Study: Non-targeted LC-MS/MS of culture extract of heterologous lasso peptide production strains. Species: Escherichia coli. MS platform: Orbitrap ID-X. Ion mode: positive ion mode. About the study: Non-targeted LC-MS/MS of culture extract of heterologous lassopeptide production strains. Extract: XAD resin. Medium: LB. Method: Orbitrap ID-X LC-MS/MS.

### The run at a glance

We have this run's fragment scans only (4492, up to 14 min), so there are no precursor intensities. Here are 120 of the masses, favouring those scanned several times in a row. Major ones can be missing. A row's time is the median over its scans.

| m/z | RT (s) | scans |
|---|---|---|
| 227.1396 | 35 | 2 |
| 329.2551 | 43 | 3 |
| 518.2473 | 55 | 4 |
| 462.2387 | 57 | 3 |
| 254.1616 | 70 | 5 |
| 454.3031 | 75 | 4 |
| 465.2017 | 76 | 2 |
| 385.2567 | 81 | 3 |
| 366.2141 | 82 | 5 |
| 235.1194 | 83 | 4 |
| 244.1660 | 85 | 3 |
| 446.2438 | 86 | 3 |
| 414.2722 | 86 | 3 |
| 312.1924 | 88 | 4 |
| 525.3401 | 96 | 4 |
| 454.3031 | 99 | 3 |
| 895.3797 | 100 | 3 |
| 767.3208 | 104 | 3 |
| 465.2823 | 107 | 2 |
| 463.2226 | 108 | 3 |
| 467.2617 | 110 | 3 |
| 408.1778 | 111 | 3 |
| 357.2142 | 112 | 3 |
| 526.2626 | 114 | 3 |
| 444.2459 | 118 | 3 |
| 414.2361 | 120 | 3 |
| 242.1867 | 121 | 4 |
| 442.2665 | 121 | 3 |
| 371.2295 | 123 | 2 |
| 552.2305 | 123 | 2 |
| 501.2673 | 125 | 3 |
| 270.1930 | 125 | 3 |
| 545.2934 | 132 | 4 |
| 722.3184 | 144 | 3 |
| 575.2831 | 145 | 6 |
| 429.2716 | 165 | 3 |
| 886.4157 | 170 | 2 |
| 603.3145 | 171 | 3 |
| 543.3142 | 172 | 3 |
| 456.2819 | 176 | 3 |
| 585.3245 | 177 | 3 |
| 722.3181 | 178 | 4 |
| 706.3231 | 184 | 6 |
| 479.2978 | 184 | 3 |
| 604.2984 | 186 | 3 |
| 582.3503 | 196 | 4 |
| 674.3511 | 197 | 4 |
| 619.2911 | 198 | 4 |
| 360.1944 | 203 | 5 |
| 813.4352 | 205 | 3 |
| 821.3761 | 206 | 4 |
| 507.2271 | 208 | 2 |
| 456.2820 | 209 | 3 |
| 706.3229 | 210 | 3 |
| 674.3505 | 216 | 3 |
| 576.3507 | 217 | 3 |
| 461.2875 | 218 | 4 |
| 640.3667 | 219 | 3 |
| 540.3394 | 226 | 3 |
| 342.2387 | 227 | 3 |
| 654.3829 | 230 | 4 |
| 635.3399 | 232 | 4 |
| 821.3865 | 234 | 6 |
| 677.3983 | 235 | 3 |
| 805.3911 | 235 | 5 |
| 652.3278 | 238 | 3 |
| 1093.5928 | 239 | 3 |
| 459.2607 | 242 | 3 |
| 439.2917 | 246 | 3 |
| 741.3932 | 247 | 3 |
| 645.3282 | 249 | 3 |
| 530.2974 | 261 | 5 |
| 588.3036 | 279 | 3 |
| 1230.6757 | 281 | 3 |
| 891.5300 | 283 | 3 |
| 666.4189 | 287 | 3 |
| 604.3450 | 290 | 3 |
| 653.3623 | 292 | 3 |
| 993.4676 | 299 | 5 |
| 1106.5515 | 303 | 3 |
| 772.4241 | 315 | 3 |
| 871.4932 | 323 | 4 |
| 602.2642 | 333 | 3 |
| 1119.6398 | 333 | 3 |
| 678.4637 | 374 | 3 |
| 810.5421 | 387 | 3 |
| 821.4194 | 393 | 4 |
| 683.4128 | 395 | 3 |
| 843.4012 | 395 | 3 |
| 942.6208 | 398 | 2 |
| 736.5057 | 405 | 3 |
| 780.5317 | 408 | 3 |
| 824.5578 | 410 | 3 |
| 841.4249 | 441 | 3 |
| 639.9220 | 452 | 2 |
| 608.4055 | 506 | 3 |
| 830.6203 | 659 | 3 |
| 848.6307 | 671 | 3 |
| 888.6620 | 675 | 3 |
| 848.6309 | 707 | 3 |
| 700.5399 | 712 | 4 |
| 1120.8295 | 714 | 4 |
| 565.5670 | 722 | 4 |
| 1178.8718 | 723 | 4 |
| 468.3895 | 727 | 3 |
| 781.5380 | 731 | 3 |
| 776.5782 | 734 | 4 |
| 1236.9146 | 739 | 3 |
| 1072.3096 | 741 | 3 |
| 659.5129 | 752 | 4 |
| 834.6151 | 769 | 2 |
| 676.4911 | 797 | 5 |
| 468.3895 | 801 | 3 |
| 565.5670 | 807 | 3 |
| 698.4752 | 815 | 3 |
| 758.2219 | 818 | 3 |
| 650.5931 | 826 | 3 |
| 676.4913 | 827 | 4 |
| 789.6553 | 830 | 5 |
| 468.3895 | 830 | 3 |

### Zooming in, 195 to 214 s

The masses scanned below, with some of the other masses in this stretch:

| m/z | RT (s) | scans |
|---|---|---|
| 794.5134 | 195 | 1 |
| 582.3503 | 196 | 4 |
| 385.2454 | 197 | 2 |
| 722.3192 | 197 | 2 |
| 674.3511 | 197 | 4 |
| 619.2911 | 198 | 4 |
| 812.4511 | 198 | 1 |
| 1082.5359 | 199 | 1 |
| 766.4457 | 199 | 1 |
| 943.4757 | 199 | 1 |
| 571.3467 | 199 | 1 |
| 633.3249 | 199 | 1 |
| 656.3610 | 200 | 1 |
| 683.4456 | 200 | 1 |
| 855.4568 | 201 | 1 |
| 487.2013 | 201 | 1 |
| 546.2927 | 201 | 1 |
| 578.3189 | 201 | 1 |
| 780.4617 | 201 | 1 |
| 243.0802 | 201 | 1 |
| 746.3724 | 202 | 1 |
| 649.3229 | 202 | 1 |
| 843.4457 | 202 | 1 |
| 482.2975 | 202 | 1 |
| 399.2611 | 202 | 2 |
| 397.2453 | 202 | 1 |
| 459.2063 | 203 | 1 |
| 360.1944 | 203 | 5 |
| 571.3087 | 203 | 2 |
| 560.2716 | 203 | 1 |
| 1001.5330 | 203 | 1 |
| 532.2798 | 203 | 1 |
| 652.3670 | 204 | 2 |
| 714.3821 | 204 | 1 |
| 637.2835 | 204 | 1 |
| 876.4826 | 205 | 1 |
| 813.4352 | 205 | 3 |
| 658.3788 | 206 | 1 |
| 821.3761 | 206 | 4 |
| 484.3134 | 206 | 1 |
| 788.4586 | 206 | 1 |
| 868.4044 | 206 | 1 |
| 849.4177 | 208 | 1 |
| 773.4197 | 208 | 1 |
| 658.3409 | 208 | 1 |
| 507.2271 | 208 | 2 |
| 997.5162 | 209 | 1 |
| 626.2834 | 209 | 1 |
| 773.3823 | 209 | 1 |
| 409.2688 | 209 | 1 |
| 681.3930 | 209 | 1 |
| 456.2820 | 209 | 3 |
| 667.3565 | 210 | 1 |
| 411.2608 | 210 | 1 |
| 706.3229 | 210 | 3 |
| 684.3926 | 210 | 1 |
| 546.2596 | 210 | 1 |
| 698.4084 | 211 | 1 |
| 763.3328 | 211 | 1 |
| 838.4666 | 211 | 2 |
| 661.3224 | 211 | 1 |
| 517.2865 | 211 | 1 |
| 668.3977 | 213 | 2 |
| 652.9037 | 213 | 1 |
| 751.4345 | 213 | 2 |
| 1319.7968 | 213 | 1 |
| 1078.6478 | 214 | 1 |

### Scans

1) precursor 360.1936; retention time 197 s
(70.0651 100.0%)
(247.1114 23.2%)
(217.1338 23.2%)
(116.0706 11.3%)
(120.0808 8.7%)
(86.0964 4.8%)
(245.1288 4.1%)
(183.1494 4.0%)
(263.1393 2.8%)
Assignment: Likely Pro-Phe-Pro, O=C(NC(Cc1ccccc1)C(=O)N1CCCC1C(=O)O)C1CCCN1 or a close isomer (C19H25N3O4, [M+H]+). Likely class: Polypeptides.
Peaks: m/z 70.0651 C4H8N+; m/z 86.0964 C5H12N+; m/z 116.0706 C5H10NO2+; m/z 120.0808 C8H10N+; m/z 183.1494 C10H19N2O+; m/z 217.1338 C13H17N2O+; m/z 245.1288 C14H17N2O2+; m/z 247.1114 C18H15O+

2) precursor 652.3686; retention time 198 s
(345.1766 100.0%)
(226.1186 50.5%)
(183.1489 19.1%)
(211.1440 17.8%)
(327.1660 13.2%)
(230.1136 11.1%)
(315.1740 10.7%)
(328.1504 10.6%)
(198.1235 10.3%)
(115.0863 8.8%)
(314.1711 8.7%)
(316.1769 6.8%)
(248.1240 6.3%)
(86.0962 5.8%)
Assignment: Likely formula C30H49N7O9 ([M+H]+, ion C30H50N7O9+).
Peaks: m/z 86.0962 C5H12N+; m/z 115.0863 C5H11N2O+; m/z 183.1489 C10H19N2O+; m/z 198.1235 C9H16N3O2+; m/z 211.1440 C11H19N2O2+; m/z 226.1186 C10H16N3O3+; m/z 230.1136 C9H16N3O4+; m/z 248.1240 C9H18N3O5+; m/z 315.1740 C23H23O+; m/z 316.1769 C16H22N5O2+; m/z 345.1766 C14H25N4O6+

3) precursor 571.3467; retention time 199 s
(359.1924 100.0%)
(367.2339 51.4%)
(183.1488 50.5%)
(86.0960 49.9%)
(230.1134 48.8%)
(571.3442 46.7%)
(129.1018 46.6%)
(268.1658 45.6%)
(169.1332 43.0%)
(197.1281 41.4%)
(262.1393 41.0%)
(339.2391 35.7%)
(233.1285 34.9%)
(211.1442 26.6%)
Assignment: The ion is C26H47N6O8+. Likely class: Polypeptides.
Peaks: m/z 86.0960 C5H12N+; m/z 129.1018 C6H13N2O+; m/z 169.1332 C9H17N2O+; m/z 183.1488 C10H19N2O+; m/z 197.1281 C10H17N2O2+; m/z 211.1442 C11H19N2O2+; m/z 230.1134 C9H16N3O4+; m/z 233.1285 C13H17N2O2+; m/z 262.1393 C10H20N3O5+; m/z 268.1658 C13H22N3O3+; m/z 359.1924 C15H27N4O6+; m/z 571.3442 precursor

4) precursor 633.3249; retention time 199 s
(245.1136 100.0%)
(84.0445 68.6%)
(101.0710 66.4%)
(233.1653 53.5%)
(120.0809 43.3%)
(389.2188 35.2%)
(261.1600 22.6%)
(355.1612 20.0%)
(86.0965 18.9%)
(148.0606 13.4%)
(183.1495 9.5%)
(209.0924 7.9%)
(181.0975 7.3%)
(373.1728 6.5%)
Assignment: Likely formula C30H44N6O9 ([M+H]+, ion C30H45N6O9+). Likely class: Polypeptides.
Peaks: m/z 84.0445 C4H6NO+; m/z 86.0965 C5H12N+; m/z 101.0710 C4H9N2O+; m/z 120.0809 C8H10N+; m/z 148.0606 C5H10NO4+; m/z 181.0975 C9H13N2O2+; m/z 183.1495 C10H19N2O+; m/z 209.0924 C10H13N2O3+; m/z 233.1653 C14H21N2O+; m/z 261.1600 C15H21N2O2+; m/z 355.1612 C15H23N4O6+; m/z 389.2188 C20H29N4O4+
Structure candidates for C30H44N6O9 [M+H]+, most likely first: CC(C)CC(NC(=O)C(N)Cc1ccccc1)C(=O)NC(CCC(N)=O)C(=O)N1CCCC1C(=O)NC(CCC(=O)O)C(=O)O (in silico) 0.19; not listed 0.81

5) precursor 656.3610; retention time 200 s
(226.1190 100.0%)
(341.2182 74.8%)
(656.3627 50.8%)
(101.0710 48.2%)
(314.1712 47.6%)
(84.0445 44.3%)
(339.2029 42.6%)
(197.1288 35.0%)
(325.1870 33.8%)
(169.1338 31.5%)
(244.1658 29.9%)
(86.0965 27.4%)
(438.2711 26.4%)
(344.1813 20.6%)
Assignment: Small ions: 169.1338 C9H17N2O+, 101.0710 C4H9N2O+, 86.0965 C5H12N+, 84.0445 C4H6NO+.

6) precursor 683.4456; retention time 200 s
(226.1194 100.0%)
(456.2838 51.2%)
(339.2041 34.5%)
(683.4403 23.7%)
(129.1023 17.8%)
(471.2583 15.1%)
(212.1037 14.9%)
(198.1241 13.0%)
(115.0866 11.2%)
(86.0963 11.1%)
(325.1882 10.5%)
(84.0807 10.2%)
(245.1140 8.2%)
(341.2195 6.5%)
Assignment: Small ions: 129.1023 C6H13N2O+, 115.0866 C5H11N2O+, 86.0963 C5H12N+, 84.0807 C5H10N+.

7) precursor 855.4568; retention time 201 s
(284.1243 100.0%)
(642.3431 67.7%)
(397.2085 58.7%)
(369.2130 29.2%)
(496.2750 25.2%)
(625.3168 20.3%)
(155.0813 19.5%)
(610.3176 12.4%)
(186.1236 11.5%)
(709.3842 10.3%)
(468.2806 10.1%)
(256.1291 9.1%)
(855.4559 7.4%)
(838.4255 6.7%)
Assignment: Likely formula C37H62N10O13 ([M+H]+, ion C37H63N10O13+).
Peaks: m/z 155.0813 C7H11N2O2+; m/z 186.1236 C8H16N3O2+; m/z 256.1291 C11H18N3O4+; m/z 709.3842 C27H53N10O12+; m/z 855.4559 precursor

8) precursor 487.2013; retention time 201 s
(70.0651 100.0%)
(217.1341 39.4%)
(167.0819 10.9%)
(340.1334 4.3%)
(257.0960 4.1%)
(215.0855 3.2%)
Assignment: Tentative composition C22H32N4NaO5S+. This ion alone may not settle the call.
Peaks: m/z 70.0651 C4H8N+; m/z 167.0819 C8H11N2O2+; m/z 217.1341 C13H17N2O+

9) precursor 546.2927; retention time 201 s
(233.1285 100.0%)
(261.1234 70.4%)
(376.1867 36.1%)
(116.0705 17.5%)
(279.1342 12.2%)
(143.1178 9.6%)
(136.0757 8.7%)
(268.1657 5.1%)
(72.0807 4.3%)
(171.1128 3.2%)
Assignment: Tentatively CC(N)C(=O)NC(C(=O)N1CCCC1C(=O)NC(Cc1ccc(O)cc1)C(=O)N1CCCC1C(=O)O)C(C)C or a related isomer (C27H39N5O7, [M+H]+). Likely class: Polypeptides.
Peaks: m/z 72.0807 C4H10N+; m/z 116.0705 C5H10NO2+; m/z 136.0757 C8H10NO+; m/z 143.1178 C7H15N2O+; m/z 233.1285 C13H17N2O2+; m/z 261.1234 C14H17N2O3+; m/z 268.1657 C13H22N3O3+; m/z 279.1342 C14H19N2O4+; m/z 376.1867 C19H26N3O5+

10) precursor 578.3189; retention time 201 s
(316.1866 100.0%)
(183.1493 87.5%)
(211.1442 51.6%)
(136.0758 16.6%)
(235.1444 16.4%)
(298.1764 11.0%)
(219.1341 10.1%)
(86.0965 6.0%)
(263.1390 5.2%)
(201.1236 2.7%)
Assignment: Likely formula C28H43N5O8 ([M+H]+, ion C28H44N5O8+).
Peaks: m/z 86.0965 C5H12N+; m/z 136.0758 C8H10NO+; m/z 183.1493 C10H19N2O+; m/z 211.1442 C11H19N2O2+; m/z 219.1341 C9H19N2O4+; m/z 235.1444 C13H19N2O2+; m/z 263.1390 C14H19N2O3+; m/z 298.1764 C14H24N3O4+; m/z 316.1866 C14H26N3O5+

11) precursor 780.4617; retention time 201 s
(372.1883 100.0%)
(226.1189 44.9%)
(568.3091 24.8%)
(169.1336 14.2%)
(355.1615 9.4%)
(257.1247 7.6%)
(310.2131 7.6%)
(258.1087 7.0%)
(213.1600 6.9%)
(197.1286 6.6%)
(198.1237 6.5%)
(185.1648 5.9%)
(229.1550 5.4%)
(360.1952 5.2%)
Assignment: Likely formula C36H61N9O10 ([M+H]+, ion C36H62N9O10+). Likely class: Polypeptides.
Peaks: m/z 169.1336 C9H17N2O+; m/z 185.1648 C10H21N2O+; m/z 197.1286 C10H17N2O2+; m/z 198.1237 C9H16N3O2+; m/z 213.1600 C11H21N2O2+; m/z 226.1189 C10H16N3O3+; m/z 229.1550 C11H21N2O3+; m/z 310.2131 C16H28N3O3+; m/z 568.3091 C25H42N7O8+

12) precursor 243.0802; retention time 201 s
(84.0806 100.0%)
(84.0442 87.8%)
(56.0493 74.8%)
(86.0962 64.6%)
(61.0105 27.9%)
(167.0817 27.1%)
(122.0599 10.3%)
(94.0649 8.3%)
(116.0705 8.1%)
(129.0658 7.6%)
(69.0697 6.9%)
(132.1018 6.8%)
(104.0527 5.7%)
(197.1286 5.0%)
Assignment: Ranked ion formulas (unconfirmed): C10H15N2O3S+, score 0.81. The first would be C10H14N2O3S as [M+H]+. If C10H15N2O3S+: peaks explained: 167.0817 C8H11N2O2+, 129.0658 C5H9N2O2+, 122.0599 C7H8NO+, 116.0705 C5H10NO2+, 104.0527 C4H10NS+, 94.0649 C6H8N+, 86.0962 C5H12N+, 84.0806 C5H10N+, 84.0442 C4H6NO+, 69.0697 C5H9+, 61.0105 C2H5S+, 56.0493 C3H6N+.

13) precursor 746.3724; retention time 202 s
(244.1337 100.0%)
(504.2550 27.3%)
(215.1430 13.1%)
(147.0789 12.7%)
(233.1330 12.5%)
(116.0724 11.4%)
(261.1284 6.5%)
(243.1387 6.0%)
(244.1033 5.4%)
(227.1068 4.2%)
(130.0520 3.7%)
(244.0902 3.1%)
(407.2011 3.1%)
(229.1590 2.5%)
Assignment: Ranked ion formulas (unconfirmed): C34H56N3O15+, score 0.15.

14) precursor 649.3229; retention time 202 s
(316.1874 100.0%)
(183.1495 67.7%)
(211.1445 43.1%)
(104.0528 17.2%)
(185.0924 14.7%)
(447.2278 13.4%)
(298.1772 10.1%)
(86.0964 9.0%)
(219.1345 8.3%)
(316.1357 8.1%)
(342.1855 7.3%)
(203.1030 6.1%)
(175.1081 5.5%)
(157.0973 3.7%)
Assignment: Likely formula C27H48N6O10S ([M+H]+, ion C27H49N6O10S+). Likely class: Carboxylic acids and derivatives.
Peaks: m/z 86.0964 C5H12N+; m/z 104.0528 C4H10NS+; m/z 175.1081 C7H15N2O3+; m/z 183.1495 C10H19N2O+; m/z 185.0924 C8H13N2O3+; m/z 211.1445 C11H19N2O2+; m/z 316.1874 C14H26N3O5+; m/z 447.2278 C19H35N4O6S+

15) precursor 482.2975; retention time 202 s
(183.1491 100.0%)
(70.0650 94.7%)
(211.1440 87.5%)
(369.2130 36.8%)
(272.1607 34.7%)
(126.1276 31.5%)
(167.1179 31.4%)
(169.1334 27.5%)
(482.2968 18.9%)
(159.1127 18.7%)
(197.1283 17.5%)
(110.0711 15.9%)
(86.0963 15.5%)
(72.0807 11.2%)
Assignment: Likely formula C23H39N5O6 ([M+H]+, ion C23H40N5O6+). Likely class: Polypeptides.
Peaks: m/z 70.0650 C4H8N+; m/z 72.0807 C4H10N+; m/z 86.0963 C5H12N+; m/z 110.0711 C5H8N3+; m/z 126.1276 C8H16N+; m/z 159.1127 C7H15N2O2+; m/z 167.1179 C9H15N2O+; m/z 169.1334 C9H17N2O+; m/z 183.1491 C10H19N2O+; m/z 197.1283 C10H17N2O2+; m/z 211.1440 C11H19N2O2+; m/z 272.1607 C12H22N3O4+; m/z 369.2130 C17H29N4O5+; m/z 482.2968 precursor

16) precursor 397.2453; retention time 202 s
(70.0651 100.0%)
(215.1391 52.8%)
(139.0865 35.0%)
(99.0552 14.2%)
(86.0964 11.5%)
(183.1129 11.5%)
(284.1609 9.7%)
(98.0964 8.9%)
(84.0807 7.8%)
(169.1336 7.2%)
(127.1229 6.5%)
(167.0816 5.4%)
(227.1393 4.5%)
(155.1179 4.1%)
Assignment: Likely formula C19H32N4O5 ([M+H]+, ion C19H33N4O5+).
Peaks: m/z 70.0651 C4H8N+; m/z 84.0807 C5H10N+; m/z 86.0964 C5H12N+; m/z 98.0964 C6H12N+; m/z 99.0552 C4H7N2O+; m/z 127.1229 C7H15N2+; m/z 139.0865 C7H11N2O+; m/z 155.1179 C8H15N2O+; m/z 167.0816 C8H11N2O2+; m/z 169.1336 C9H17N2O+; m/z 183.1129 C9H15N2O2+; m/z 215.1391 C10H19N2O3+; m/z 227.1393 C11H19N2O3+; m/z 284.1609 C13H22N3O4+

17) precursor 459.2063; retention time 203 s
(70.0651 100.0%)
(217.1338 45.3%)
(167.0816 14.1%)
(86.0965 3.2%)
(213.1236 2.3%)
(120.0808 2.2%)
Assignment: Tentative composition C23H31N4O4S+.
Peaks: m/z 70.0651 C4H8N+; m/z 167.0816 C8H11N2O2+; m/z 217.1338 C13H17N2O+

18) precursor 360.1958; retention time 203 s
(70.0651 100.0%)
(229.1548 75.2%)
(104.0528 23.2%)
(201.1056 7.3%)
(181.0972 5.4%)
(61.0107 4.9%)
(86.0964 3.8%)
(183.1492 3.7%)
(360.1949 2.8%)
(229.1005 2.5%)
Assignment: Likely formula C16H29N3O4S ([M+H]+, ion C16H30N3O4S+). Likely class: Carboxylic acids and derivatives.
Peaks: m/z 61.0107 C2H5S+; m/z 70.0651 C4H8N+; m/z 104.0528 C4H10NS+; m/z 181.0972 C9H13N2O2+; m/z 201.1056 C9H17N2OS+; m/z 229.1548 C11H21N2O3+; m/z 360.1949 precursor
Structure candidates for C16H29N3O4S [M+H]+, most likely first: Met-Pro-Leu, CSCCC(N)C(=O)N1CCCC1C(=O)NC(CC(C)C)C(=O)O 0.20; Met-Pro-Ile, CCC(C)C(NC(=O)C1CCCN1C(=O)C(N)CCSC)C(=O)O 0.17; not listed 0.63

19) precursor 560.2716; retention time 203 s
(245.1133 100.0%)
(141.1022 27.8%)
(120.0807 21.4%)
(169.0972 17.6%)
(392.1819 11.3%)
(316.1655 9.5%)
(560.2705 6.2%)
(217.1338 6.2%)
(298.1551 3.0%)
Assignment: Likely CC(N)C(=O)N1CCCC1C(=O)NC(Cc1ccccc1)C(=O)N1CCCC1C(=O)NC(CCC(=O)O)C(=O)O or a close isomer (C27H37N5O8, [M+H]+).
Peaks: m/z 120.0807 C8H10N+; m/z 141.1022 C7H13N2O+; m/z 169.0972 C8H13N2O2+; m/z 217.1338 C13H17N2O+; m/z 245.1133 C10H17N2O5+; m/z 316.1655 C17H22N3O3+; m/z 392.1819 C19H26N3O6+; m/z 560.2705 precursor

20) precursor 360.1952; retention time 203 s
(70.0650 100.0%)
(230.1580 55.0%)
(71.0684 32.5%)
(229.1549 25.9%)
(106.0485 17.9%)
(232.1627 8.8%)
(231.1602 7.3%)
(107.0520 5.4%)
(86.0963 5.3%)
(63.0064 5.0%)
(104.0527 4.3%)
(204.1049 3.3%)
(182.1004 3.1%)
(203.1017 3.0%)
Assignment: Likely formula C16H29N3O4S ([M+H]+, ion C16H30N3O4S+).
Peaks: m/z 70.0650 C4H8N+; m/z 86.0963 C5H12N+; m/z 104.0527 C4H10NS+; m/z 229.1549 C11H21N2O3+; m/z 230.1580 C12H24NOS+

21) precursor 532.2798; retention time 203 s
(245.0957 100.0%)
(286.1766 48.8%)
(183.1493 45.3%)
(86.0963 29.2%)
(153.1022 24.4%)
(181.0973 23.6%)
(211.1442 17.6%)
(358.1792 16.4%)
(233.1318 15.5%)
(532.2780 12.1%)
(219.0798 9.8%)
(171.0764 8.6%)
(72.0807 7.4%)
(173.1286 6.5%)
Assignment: Small ions: 173.1286 C8H17N2O2+, 171.0764 C7H11N2O3+, 153.1022 C8H13N2O+, 86.0963 C5H12N+, 72.0807 C4H10N+.

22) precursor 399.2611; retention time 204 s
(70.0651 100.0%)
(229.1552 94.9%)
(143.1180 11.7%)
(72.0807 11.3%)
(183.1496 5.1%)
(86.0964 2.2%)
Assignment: Tentatively CCC(C)C(NC(=O)C1CCCN1C(=O)C(NC(=O)C(C)N)C(C)C)C(=O)O or a related isomer (C19H34N4O5, [M+H]+).
Peaks: m/z 70.0651 C4H8N+; m/z 72.0807 C4H10N+; m/z 143.1180 C7H15N2O+; m/z 183.1496 C10H19N2O+; m/z 229.1552 C11H21N2O3+
Structure candidates for C19H34N4O5 [M+H]+, most likely first: CCC(C)C(NC(=O)C1CCCN1C(=O)C(NC(=O)C(C)N)C(C)C)C(=O)O 0.36; CC(C)CC(NC(=O)C1CCCN1C(=O)C(NC(=O)C(C)N)C(C)C)C(=O)O (in silico) 0.03; not listed 0.61

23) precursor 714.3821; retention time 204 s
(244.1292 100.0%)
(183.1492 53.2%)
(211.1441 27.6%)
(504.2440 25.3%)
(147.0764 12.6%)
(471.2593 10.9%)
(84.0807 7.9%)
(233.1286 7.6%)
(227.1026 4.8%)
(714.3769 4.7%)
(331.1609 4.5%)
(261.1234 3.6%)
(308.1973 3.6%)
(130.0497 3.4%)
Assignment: Tentative composition C35H52N7O9+.
Peaks: m/z 84.0807 C5H10N+; m/z 147.0764 C5H11N2O3+; m/z 183.1492 C10H19N2O+; m/z 211.1441 C11H19N2O2+; m/z 227.1026 C10H15N2O4+; m/z 233.1286 C13H17N2O2+; m/z 244.1292 C10H18N3O4+; m/z 331.1609 C13H23N4O6+; m/z 504.2440 C24H34N5O7+; m/z 714.3769 precursor

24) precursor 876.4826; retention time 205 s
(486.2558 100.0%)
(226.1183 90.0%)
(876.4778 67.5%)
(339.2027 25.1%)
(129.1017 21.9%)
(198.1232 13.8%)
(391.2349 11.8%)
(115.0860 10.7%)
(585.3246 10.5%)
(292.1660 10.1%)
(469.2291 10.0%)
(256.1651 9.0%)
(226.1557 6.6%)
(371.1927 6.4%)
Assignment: Likely formula C41H65N9O12 ([M+H]+, ion C41H66N9O12+).
Peaks: m/z 115.0860 C5H11N2O+; m/z 129.1017 C6H13N2O+; m/z 198.1232 C9H16N3O2+; m/z 226.1183 C10H16N3O3+; m/z 226.1557 C11H20N3O2+; m/z 256.1651 C12H22N3O3+; m/z 292.1660 C15H22N3O3+; m/z 876.4778 precursor

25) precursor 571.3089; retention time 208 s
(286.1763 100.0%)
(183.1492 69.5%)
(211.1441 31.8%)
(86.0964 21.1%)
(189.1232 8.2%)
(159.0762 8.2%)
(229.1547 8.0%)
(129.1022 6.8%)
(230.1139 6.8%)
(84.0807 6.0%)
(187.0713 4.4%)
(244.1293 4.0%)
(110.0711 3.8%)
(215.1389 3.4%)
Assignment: Tentative composition C25H43N6O9+.
Peaks: m/z 84.0807 C5H10N+; m/z 86.0964 C5H12N+; m/z 129.1022 C6H13N2O+; m/z 159.0762 C6H11N2O3+; m/z 183.1492 C10H19N2O+; m/z 187.0713 C7H11N2O4+; m/z 189.1232 C8H17N2O3+; m/z 211.1441 C11H19N2O2+; m/z 229.1547 C11H21N2O3+; m/z 230.1139 C9H16N3O4+; m/z 244.1293 C10H18N3O4+; m/z 286.1763 C13H24N3O4+

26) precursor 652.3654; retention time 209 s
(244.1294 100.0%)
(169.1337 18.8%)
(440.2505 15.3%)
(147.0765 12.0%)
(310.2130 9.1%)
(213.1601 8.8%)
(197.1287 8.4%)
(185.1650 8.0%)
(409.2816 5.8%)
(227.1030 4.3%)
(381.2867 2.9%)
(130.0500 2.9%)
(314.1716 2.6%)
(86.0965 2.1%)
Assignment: Likely formula C30H49N7O9 ([M+H]+, ion C30H50N7O9+).
Peaks: m/z 147.0765 C5H11N2O3+; m/z 169.1337 C9H17N2O+; m/z 185.1650 C10H21N2O+; m/z 197.1287 C10H17N2O2+; m/z 213.1601 C11H21N2O2+; m/z 244.1294 C10H18N3O4+; m/z 310.2130 C16H28N3O3+; m/z 409.2816 C21H37N4O4+; m/z 440.2505 C20H34N5O6+

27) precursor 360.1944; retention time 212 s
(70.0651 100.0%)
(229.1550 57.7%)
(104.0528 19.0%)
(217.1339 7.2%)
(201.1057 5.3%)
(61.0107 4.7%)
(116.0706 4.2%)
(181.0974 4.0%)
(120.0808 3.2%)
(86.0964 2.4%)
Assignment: Likely formula C16H29N3O4S ([M+H]+, ion C16H30N3O4S+). Likely class: Carboxylic acids and derivatives.
Peaks: m/z 61.0107 C2H5S+; m/z 70.0651 C4H8N+; m/z 104.0528 C4H10NS+; m/z 116.0706 C5H10NO2+; m/z 181.0974 C9H13N2O2+; m/z 201.1057 C9H17N2OS+; m/z 217.1339 C13H17N2O+; m/z 229.1550 C11H21N2O3+
Structure candidates for C16H29N3O4S [M+H]+, most likely first: Met-Pro-Leu, CSCCC(N)C(=O)N1CCCC1C(=O)NC(CC(C)C)C(=O)O 0.20; Met-Pro-Ile, CCC(C)C(NC(=O)C1CCCN1C(=O)C(N)CCSC)C(=O)O 0.17; not listed 0.63

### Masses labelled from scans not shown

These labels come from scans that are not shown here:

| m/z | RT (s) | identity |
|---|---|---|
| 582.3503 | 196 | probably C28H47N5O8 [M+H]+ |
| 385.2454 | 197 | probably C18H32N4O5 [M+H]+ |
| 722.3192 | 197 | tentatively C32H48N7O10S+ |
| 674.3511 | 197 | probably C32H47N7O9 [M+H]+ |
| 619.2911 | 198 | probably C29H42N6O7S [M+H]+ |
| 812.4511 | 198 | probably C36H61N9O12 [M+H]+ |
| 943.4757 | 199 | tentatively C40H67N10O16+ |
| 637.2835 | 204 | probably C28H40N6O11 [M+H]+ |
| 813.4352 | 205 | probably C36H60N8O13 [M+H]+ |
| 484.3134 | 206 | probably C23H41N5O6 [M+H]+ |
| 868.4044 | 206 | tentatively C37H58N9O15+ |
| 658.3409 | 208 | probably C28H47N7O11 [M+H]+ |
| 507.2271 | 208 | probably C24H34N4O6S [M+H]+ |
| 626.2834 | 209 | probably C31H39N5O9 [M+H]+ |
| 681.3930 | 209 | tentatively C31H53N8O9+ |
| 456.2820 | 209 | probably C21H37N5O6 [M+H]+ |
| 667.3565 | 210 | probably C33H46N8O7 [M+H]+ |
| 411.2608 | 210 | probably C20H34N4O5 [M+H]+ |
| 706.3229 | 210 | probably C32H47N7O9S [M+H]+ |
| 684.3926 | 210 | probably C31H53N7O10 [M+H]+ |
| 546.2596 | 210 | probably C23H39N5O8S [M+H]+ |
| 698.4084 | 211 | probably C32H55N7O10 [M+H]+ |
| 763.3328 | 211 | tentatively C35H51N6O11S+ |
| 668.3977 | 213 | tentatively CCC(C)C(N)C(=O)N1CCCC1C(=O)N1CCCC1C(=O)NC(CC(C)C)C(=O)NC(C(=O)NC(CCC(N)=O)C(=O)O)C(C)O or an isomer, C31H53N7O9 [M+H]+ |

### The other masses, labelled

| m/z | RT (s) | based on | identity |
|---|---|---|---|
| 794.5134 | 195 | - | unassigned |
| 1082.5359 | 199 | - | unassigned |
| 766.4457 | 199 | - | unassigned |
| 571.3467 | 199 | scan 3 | C26H47N6O8+ |
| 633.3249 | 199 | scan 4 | probably C30H44N6O9 [M+H]+ |
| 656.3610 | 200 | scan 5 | unassigned |
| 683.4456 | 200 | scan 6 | unassigned |
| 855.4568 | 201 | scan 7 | probably C37H62N10O13 [M+H]+ |
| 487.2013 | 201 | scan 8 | tentatively C22H32N4NaO5S+ |
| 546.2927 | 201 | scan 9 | tentatively CC(N)C(=O)NC(C(=O)N1CCCC1C(=O)NC(Cc1ccc(O)cc1)C(=O)N1CCCC1C(=O)O)C(C)C or an isomer, C27H39N5O7 [M+H]+ |
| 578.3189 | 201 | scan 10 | probably C28H43N5O8 [M+H]+ |
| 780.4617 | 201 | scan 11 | probably C36H61N9O10 [M+H]+ |
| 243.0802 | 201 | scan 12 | unassigned |
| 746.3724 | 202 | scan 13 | unassigned |
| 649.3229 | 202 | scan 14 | probably C27H48N6O10S [M+H]+ |
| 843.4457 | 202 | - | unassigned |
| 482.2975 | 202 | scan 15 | probably C23H39N5O6 [M+H]+ |
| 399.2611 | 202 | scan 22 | tentatively CCC(C)C(NC(=O)C1CCCN1C(=O)C(NC(=O)C(C)N)C(C)C)C(=O)O or an isomer, C19H34N4O5 [M+H]+ |
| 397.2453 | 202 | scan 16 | probably C19H32N4O5 [M+H]+ |
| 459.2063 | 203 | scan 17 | tentatively C23H31N4O4S+ |
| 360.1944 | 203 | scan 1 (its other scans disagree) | likely Pro-Phe-Pro or an isomer, C19H25N3O4 [M+H]+ |
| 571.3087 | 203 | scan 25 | tentatively C25H43N6O9+ |
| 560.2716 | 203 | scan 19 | likely CC(N)C(=O)N1CCCC1C(=O)NC(Cc1ccccc1)C(=O)N1CCCC1C(=O)NC(CCC(=O)O)C(=O)O or an isomer, C27H37N5O8 [M+H]+ |
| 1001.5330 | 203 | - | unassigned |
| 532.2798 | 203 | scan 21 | unassigned |
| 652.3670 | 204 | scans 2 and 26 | probably C30H49N7O9 [M+H]+ |
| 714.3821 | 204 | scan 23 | tentatively C35H52N7O9+ |
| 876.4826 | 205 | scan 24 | probably C41H65N9O12 [M+H]+ |
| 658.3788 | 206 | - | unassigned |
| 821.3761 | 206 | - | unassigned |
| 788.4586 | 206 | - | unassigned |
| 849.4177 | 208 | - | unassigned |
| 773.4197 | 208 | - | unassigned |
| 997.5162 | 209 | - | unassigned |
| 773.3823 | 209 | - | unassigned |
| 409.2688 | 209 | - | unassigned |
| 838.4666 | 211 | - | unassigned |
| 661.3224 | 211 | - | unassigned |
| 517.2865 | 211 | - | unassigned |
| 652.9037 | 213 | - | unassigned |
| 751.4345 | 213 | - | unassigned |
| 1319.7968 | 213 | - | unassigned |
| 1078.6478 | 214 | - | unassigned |